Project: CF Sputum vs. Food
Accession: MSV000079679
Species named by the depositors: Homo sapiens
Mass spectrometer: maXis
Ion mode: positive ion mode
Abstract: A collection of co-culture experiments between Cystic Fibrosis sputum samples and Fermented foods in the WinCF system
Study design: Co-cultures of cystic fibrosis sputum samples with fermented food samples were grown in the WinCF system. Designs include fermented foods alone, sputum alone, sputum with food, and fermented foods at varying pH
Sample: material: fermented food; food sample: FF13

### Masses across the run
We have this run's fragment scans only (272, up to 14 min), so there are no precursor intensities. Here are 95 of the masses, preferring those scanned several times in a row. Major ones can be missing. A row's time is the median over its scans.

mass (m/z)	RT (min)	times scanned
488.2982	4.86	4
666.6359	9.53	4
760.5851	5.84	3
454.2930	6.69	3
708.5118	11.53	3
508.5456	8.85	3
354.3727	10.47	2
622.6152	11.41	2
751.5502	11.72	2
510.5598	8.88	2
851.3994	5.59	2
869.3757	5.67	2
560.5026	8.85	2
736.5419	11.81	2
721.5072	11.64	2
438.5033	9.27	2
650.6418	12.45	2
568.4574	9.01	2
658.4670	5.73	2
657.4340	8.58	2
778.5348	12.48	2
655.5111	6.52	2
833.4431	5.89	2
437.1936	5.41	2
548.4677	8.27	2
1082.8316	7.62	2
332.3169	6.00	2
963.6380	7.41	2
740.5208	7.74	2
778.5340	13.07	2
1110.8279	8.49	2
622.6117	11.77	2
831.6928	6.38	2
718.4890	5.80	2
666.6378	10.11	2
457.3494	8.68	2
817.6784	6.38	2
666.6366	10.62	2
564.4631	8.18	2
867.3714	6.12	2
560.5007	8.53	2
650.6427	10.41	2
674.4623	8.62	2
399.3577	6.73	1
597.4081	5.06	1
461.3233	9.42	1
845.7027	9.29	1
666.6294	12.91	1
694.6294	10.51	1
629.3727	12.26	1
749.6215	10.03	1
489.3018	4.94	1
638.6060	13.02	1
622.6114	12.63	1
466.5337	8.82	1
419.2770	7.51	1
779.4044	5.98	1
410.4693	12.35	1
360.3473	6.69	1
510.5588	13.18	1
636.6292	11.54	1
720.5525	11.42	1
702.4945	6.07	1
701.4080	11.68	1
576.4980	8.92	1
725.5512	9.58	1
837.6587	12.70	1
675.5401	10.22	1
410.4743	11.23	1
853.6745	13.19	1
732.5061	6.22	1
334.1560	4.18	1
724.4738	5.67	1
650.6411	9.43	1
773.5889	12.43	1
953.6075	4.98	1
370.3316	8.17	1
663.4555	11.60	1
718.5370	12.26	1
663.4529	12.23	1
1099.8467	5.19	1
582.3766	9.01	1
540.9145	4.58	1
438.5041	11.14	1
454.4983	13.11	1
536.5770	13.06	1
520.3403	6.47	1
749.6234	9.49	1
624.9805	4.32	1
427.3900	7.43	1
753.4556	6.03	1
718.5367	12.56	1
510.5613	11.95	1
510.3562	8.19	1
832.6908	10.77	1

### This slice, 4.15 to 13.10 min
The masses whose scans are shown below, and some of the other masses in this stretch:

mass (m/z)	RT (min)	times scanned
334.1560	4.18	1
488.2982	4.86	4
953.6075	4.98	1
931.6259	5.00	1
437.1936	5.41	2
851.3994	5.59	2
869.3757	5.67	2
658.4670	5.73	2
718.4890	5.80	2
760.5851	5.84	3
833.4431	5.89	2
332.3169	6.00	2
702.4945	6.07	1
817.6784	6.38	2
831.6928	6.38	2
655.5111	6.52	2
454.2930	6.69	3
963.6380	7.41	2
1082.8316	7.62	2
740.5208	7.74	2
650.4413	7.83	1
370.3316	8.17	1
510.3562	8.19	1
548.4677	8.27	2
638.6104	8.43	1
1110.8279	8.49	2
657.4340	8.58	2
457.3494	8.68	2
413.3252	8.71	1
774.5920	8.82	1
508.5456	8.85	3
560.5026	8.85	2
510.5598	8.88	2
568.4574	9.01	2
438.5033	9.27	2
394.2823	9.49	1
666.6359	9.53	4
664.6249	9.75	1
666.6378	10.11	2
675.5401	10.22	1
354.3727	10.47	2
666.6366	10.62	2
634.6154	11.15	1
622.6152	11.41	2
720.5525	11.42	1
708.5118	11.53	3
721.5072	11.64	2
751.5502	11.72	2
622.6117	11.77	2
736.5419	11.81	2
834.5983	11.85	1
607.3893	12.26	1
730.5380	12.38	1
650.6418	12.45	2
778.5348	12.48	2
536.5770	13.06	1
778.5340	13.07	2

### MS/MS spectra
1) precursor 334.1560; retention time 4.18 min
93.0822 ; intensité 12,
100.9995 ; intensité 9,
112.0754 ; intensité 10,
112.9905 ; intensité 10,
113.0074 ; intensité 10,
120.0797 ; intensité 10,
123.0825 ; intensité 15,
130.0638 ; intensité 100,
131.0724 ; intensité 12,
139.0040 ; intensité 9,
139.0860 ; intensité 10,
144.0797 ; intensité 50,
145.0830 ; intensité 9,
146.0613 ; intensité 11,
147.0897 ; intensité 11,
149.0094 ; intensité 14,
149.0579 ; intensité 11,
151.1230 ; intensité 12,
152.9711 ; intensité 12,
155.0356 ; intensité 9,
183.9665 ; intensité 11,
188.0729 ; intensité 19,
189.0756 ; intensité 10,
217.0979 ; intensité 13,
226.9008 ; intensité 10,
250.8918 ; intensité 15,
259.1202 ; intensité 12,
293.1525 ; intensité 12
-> Tentative composition C20H20N3O2+.

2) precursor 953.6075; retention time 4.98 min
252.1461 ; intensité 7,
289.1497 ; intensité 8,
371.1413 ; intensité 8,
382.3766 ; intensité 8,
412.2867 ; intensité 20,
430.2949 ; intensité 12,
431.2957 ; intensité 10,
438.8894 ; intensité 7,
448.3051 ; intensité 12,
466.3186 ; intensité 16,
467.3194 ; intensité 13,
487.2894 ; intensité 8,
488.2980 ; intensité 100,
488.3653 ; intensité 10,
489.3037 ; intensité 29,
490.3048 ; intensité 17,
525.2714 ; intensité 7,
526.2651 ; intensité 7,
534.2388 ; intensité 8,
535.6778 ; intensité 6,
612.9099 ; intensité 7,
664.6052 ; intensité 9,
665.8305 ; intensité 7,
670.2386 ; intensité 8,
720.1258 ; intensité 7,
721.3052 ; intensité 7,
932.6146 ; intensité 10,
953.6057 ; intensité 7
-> Composition C52H86N2NaO12+; not identified further. Estimated probability 1.00. Likely class: Steroids and steroid derivatives.
Peak formulas, by exact mass: 953.6057 = C52H86N2NaO12+ precursor; 664.6052 = C45H78NO2+; 525.2714 = C27H41O10+; 467.3194 = C33H41NO+•; 466.3186 = C26H44NO6+; 431.2957 = C30H39O2+; 412.2867 = C26H38NO3+

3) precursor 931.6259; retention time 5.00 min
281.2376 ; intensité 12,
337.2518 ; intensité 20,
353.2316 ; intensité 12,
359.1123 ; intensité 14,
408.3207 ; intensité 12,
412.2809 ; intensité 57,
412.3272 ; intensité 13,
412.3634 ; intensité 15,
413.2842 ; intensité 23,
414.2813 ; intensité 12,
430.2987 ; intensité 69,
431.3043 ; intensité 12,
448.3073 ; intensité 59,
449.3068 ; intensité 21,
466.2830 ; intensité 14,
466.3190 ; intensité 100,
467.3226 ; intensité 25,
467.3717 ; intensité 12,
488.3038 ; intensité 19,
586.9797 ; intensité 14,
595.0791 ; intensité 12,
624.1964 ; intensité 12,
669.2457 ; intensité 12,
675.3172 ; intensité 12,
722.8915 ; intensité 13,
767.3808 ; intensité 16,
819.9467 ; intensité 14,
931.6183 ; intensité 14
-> Composition C52H87N2O12+; not identified further. Estimated probability 0.97.
Peak formulas, by exact mass: 931.6183 = C52H87N2O12+ precursor; 466.3190 = C26H44NO6+; 449.3068 = C30H41O3+; 448.3073 = C26H42NO5+; 430.2987 = C29H38N2O+•; 414.2813 = C29H36NO+; 412.2809 = C23H40O6+•; 359.1123 = C19H19O7+; 353.2316 = C20H33O5+; 337.2518 = C24H33O+

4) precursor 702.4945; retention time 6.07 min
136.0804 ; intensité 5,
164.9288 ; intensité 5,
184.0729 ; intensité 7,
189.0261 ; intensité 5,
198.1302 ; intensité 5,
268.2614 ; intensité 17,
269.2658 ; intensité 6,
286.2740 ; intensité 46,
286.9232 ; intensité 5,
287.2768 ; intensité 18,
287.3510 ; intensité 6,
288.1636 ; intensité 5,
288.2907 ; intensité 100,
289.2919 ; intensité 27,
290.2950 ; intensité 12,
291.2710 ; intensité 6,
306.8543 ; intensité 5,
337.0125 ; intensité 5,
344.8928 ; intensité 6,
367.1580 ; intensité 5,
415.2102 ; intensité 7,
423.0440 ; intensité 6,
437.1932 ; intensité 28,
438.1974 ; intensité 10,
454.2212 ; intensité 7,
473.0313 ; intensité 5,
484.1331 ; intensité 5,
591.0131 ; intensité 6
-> Tentative composition C41H68NO8+. Estimated probability 0.59.
Peak formulas, by exact mass: 415.2102 = C24H31O6+; 288.2907 = C17H38NO2+; 286.2740 = C17H36NO2+

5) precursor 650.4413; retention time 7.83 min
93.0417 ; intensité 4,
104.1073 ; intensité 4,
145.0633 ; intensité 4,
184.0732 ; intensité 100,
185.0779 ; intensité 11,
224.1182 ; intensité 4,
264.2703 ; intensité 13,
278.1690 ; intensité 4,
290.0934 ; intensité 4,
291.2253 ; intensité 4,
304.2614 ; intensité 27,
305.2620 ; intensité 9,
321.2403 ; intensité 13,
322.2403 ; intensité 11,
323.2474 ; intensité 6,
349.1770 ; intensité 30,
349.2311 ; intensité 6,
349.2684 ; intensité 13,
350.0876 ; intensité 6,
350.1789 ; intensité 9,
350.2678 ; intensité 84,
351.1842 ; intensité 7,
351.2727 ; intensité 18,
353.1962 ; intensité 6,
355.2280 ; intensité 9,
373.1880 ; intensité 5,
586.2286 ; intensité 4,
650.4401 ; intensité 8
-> A weak lead: PC 25:1;O, C33H64NO9P, [M+H]+. Estimated probability 0.67.
Peak formulas, by exact mass: 650.4401 = C33H65NO9P+ precursor; 355.2280 = C23H31O3+; 353.1962 = C19H29O6+; 350.2678 = C21H36NO3+; 349.1770 = C16H30O6P+; 290.0934 = C15H17NO3P+; 264.2703 = C18H34N+; 104.1073 = C5H14NO+

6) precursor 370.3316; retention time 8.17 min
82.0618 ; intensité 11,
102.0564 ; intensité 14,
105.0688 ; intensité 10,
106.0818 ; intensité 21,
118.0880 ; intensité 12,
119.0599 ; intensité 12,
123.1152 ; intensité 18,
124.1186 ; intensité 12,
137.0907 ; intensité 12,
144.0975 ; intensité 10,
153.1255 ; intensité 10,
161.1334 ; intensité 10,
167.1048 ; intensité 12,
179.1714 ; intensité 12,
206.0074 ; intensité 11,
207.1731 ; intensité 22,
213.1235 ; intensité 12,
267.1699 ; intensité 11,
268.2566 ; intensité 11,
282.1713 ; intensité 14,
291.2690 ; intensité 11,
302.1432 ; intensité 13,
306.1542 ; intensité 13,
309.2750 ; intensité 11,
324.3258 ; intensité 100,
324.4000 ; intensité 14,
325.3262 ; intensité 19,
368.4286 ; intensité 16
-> Composition C22H44NO3+; not identified further. Much of the strong signal is not assigned to this ion.

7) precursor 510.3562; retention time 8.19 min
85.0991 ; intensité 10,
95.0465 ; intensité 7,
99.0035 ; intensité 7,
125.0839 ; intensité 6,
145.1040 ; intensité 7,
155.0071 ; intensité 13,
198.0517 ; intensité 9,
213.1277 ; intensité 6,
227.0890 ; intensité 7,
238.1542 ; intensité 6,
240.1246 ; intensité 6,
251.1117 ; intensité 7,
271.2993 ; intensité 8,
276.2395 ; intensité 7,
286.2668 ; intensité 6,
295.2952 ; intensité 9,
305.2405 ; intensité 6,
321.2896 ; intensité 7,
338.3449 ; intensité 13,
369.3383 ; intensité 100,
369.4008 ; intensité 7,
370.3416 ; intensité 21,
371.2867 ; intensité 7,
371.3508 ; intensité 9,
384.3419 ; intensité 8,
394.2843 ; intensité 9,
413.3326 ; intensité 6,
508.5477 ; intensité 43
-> lysophosphatidylethanolamine; LPE 20:0; C25H52NO7P; [M+H]+. Branching and the place of the chain on the backbone are not determined.
Peak formulas, by exact mass: 371.3508 = C23H47O3+; 369.3383 = C23H45O3+; 271.2993 = C18H39O+; 240.1246 = C12H18NO4+; 213.1277 = C15H17O+

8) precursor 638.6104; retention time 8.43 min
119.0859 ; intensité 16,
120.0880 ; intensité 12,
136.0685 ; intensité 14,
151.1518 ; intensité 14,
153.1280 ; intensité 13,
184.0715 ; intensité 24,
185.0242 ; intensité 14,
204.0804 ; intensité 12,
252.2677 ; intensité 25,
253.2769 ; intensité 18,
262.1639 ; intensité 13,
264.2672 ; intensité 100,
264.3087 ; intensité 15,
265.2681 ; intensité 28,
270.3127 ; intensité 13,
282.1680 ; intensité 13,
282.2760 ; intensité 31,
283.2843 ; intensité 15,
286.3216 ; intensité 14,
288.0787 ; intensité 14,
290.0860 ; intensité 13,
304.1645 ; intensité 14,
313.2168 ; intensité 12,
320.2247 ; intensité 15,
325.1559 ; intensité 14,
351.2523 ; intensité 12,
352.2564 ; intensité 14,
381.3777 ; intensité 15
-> Tentative composition C40H80NO4+.

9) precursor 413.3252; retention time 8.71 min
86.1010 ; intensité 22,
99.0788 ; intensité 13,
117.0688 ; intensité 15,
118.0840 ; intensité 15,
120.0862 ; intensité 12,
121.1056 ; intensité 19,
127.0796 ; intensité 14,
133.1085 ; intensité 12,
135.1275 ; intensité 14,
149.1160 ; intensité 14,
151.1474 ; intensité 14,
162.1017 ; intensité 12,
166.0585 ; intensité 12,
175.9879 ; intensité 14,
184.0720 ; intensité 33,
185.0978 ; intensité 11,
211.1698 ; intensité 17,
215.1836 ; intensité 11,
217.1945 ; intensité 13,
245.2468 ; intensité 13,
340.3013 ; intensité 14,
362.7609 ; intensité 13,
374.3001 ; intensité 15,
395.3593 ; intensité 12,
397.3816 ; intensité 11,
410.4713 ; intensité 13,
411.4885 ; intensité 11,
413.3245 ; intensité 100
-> No formula scored well. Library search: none.

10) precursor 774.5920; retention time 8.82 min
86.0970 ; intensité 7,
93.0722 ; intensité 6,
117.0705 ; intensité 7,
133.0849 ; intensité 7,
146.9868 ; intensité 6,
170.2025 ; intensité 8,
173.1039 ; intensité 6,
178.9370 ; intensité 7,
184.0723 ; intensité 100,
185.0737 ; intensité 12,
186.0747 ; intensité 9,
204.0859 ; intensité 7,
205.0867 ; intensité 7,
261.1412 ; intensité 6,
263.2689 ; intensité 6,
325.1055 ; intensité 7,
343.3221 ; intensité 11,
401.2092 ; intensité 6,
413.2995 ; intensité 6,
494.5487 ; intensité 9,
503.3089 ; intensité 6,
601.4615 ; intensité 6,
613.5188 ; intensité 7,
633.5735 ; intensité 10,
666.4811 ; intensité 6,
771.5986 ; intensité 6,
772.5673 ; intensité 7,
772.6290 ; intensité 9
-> Losses from the precursor: C2H8NO4P to 633.5735. Low-mass fragments fit 117.0705 C9H9+, 86.0970 C5H12N+. No formula scored well. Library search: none.

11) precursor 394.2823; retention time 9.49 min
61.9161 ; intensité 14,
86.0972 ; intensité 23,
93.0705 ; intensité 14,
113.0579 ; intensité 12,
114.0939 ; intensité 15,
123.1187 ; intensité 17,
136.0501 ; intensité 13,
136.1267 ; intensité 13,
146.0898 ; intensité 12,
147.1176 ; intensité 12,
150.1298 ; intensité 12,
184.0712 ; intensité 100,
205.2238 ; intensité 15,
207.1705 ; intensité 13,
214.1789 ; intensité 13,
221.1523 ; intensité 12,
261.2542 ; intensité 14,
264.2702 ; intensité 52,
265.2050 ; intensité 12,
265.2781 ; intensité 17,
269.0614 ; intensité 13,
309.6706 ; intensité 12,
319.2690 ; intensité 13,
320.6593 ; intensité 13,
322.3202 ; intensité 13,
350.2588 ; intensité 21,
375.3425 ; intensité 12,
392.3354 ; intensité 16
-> Low-mass fragments fit 147.1176 C11H15+, 93.0705 C7H9+, 86.0972 C5H12N+. No formula scored well. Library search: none.

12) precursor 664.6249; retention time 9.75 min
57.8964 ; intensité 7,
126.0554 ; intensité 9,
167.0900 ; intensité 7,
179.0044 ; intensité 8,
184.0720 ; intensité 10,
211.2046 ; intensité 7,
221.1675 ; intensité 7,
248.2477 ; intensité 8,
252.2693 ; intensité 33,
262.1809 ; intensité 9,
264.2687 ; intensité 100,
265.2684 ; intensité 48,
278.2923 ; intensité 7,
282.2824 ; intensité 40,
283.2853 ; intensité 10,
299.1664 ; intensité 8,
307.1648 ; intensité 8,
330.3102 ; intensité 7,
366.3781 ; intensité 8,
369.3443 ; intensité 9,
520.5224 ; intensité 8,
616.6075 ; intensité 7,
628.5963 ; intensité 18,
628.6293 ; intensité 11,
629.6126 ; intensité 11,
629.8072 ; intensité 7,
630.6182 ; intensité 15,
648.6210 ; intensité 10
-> Likely the lipid Cer 42:2;O3 (C42H81NO4, [M+H]+).

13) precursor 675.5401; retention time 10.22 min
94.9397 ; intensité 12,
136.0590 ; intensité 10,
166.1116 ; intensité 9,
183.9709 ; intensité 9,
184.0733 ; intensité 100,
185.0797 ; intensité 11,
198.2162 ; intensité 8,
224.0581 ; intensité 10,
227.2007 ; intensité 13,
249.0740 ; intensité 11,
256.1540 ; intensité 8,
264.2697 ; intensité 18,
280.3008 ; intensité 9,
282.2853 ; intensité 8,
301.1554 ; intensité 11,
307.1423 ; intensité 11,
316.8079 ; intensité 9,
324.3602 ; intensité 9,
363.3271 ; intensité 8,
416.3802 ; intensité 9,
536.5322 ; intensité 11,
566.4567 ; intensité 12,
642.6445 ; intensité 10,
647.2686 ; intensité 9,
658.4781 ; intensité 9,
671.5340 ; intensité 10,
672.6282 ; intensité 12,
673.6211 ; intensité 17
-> Fragments are those of a sphingomyelin. Mass fits SM 32:1;O2, C37H75N2O6P, as [M+H]+.
Peak formulas, by exact mass: 566.4567 = C30H65NO6P+; 363.3271 = C24H43O2+; 307.1423 = C12H24N2O5P+; 280.3008 = C19H38N+; 264.2697 = C18H34N+; 227.2007 = C14H27O2+

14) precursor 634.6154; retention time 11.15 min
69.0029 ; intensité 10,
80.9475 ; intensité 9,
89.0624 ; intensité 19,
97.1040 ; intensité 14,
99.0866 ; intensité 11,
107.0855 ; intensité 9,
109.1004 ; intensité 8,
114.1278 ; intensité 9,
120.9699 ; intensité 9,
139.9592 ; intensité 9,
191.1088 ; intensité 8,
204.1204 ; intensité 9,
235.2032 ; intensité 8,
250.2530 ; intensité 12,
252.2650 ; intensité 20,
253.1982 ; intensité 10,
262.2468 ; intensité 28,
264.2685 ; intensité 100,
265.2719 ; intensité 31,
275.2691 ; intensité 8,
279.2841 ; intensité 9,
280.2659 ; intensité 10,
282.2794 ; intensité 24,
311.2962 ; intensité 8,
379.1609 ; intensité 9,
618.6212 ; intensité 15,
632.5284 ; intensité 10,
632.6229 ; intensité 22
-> [M+H]+ of Cer 18:1;O2/23:1, C41H79NO3 (rule-based lipid annotation).
Peak formulas, by exact mass: 311.2962 = C20H39O2+; 282.2794 = C18H36NO+; 264.2685 = C18H34N+; 250.2530 = C17H32N+; 114.1278 = C7H16N+; 109.1004 = C8H13+; 107.0855 = C8H11+

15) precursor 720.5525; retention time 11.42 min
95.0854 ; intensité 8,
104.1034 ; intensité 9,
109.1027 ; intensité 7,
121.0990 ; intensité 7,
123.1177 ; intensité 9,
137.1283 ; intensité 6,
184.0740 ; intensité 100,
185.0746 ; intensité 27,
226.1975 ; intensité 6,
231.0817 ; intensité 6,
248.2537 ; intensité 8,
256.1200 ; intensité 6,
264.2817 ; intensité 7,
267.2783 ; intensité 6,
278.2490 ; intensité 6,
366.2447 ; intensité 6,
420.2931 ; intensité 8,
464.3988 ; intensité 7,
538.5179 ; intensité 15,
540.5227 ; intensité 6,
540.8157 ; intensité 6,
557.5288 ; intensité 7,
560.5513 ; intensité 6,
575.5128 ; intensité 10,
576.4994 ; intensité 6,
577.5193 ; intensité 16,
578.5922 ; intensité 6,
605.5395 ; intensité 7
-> phosphatidylcholine; PC 31:0; C39H78NO8P; [M+H]+.
Peak formulas, by exact mass: 577.5193 = C37H69O4+; 576.4994 = C36H66NO4+; 557.5288 = C38H69O2+; 538.5179 = C34H68NO3+; 366.2447 = C24H32NO2+; 278.2490 = C18H32NO+; 123.1177 = C9H15+; 95.0854 = C7H11+

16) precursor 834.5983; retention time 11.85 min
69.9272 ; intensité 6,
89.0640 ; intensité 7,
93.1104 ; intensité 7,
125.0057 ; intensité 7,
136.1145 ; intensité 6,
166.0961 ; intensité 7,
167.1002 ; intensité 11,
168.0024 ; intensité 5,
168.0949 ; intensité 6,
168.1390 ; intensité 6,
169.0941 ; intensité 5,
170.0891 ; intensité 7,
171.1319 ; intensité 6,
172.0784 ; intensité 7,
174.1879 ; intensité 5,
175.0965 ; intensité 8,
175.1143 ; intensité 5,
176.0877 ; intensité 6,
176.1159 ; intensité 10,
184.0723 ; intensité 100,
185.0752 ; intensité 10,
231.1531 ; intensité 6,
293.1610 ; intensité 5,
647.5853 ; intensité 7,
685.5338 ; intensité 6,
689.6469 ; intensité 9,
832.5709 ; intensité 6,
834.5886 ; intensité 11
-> phosphatidylcholine; PC 40:6; C48H84NO8P; [M+H]+.
Peak formulas, by exact mass: 689.6469 = C45H85O4+; 685.5338 = C43H74O4P+; 175.0965 = C8H15O4+; 168.1390 = C10H18NO+

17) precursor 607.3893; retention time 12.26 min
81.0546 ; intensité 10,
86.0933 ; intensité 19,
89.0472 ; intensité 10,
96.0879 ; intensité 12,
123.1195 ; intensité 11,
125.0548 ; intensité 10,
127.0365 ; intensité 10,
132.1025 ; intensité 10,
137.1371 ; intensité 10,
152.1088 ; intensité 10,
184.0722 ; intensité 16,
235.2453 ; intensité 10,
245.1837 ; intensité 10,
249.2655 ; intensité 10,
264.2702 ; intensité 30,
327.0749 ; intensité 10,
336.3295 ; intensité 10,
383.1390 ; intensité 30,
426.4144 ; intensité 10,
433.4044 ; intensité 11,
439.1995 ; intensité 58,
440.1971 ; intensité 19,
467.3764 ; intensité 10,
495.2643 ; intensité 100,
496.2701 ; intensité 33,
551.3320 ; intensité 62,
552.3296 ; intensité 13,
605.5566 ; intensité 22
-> Tentative composition C38H56O4P+. This scan alone may not settle the call.

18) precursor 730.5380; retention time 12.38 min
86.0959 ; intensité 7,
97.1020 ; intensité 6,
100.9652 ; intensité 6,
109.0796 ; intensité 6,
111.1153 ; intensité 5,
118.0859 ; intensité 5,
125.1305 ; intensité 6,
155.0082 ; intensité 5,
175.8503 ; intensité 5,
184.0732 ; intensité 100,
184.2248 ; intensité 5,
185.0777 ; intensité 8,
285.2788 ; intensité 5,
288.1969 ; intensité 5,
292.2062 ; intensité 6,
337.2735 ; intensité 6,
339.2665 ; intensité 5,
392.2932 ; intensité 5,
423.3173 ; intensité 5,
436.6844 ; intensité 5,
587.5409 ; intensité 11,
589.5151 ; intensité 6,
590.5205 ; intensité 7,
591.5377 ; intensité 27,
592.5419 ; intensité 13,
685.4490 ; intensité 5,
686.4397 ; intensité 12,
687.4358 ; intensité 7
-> Composition C40H77NO8P+; not identified further. Estimated probability 0.98. Likely class: Glycerophospholipids.
Peak formulas, by exact mass: 591.5377 = C38H71O4+; 587.5409 = C39H71O3+; 392.2932 = C20H43NO4P+; 339.2665 = C17H40O4P+; 337.2735 = C21H37O3+; 292.2062 = C21H26N+; 288.1969 = C18H26NO2+; 285.2788 = C18H37O2+; 118.0859 = C5H12NO2+; 97.1020 = C7H13+; 86.0959 = C5H12N+

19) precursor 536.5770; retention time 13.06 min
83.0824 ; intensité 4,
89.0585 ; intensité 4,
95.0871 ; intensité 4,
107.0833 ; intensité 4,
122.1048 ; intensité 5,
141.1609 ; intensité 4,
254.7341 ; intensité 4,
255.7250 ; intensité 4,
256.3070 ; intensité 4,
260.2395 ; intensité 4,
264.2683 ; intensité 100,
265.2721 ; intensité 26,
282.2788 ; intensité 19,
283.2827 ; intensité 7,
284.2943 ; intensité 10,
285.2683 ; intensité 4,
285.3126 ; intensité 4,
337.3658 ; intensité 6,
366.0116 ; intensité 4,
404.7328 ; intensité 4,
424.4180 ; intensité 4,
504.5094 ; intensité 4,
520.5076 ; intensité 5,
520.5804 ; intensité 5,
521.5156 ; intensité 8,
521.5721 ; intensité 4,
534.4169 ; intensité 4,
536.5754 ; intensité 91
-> Tentative composition C36H74NO+. Estimated probability 0.81.
Peak formulas, by exact mass: 536.5754 = C36H74NO+ precursor; 284.2943 = C18H38NO+; 282.2788 = C18H36NO+; 264.2683 = C18H34N+

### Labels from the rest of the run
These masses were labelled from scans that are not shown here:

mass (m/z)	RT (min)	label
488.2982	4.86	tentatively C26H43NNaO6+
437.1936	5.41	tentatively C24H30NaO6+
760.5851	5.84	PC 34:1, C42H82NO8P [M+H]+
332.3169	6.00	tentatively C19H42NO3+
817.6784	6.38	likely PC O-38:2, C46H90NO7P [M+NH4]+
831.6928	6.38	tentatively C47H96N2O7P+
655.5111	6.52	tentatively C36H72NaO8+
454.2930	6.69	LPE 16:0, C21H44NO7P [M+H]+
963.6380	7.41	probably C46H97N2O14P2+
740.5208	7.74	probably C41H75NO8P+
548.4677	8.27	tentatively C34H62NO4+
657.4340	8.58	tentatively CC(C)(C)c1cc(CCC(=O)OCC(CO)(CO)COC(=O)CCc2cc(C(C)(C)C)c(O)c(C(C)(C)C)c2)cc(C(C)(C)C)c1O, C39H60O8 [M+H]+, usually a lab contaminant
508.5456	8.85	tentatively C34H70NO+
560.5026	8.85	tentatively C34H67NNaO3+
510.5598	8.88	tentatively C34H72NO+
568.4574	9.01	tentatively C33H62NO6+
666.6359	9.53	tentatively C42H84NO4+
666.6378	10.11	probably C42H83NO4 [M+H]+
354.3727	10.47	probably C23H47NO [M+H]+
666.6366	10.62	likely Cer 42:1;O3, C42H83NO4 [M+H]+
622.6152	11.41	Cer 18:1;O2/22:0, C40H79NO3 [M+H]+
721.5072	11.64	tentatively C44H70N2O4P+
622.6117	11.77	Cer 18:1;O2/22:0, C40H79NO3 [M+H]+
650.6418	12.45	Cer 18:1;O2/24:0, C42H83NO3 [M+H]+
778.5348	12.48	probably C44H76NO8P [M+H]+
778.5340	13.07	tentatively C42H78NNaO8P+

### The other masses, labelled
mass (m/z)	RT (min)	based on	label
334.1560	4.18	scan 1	tentatively C20H20N3O2+
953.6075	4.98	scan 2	C52H86N2NaO12+
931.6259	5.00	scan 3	C52H87N2O12+
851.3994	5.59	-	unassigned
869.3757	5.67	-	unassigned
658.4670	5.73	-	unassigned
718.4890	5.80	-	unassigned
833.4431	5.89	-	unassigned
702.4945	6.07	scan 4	tentatively C41H68NO8+
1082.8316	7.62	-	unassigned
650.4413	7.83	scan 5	tentatively PC 25:1;O, C33H64NO9P [M+H]+
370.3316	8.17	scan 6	probably C22H44NO3+ (the spectrum may be mixed)
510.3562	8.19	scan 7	LPE 20:0, C25H52NO7P [M+H]+
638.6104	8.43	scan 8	tentatively C40H80NO4+
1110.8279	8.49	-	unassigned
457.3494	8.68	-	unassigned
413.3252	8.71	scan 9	unassigned
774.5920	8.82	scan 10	unassigned
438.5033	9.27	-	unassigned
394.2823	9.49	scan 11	unassigned
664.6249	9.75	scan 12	likely Cer 42:2;O3, C42H81NO4 [M+H]+
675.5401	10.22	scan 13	SM 32:1;O2, C37H75N2O6P [M+H]+
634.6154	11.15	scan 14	Cer 18:1;O2/23:1, C41H79NO3 [M+H]+
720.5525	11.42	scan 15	PC 31:0, C39H78NO8P [M+H]+
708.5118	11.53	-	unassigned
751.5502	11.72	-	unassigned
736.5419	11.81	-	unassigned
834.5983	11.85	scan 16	PC 40:6, C48H84NO8P [M+H]+
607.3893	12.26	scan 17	tentatively C38H56O4P+
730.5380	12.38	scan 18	C40H77NO8P+
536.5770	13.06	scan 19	tentatively C36H74NO+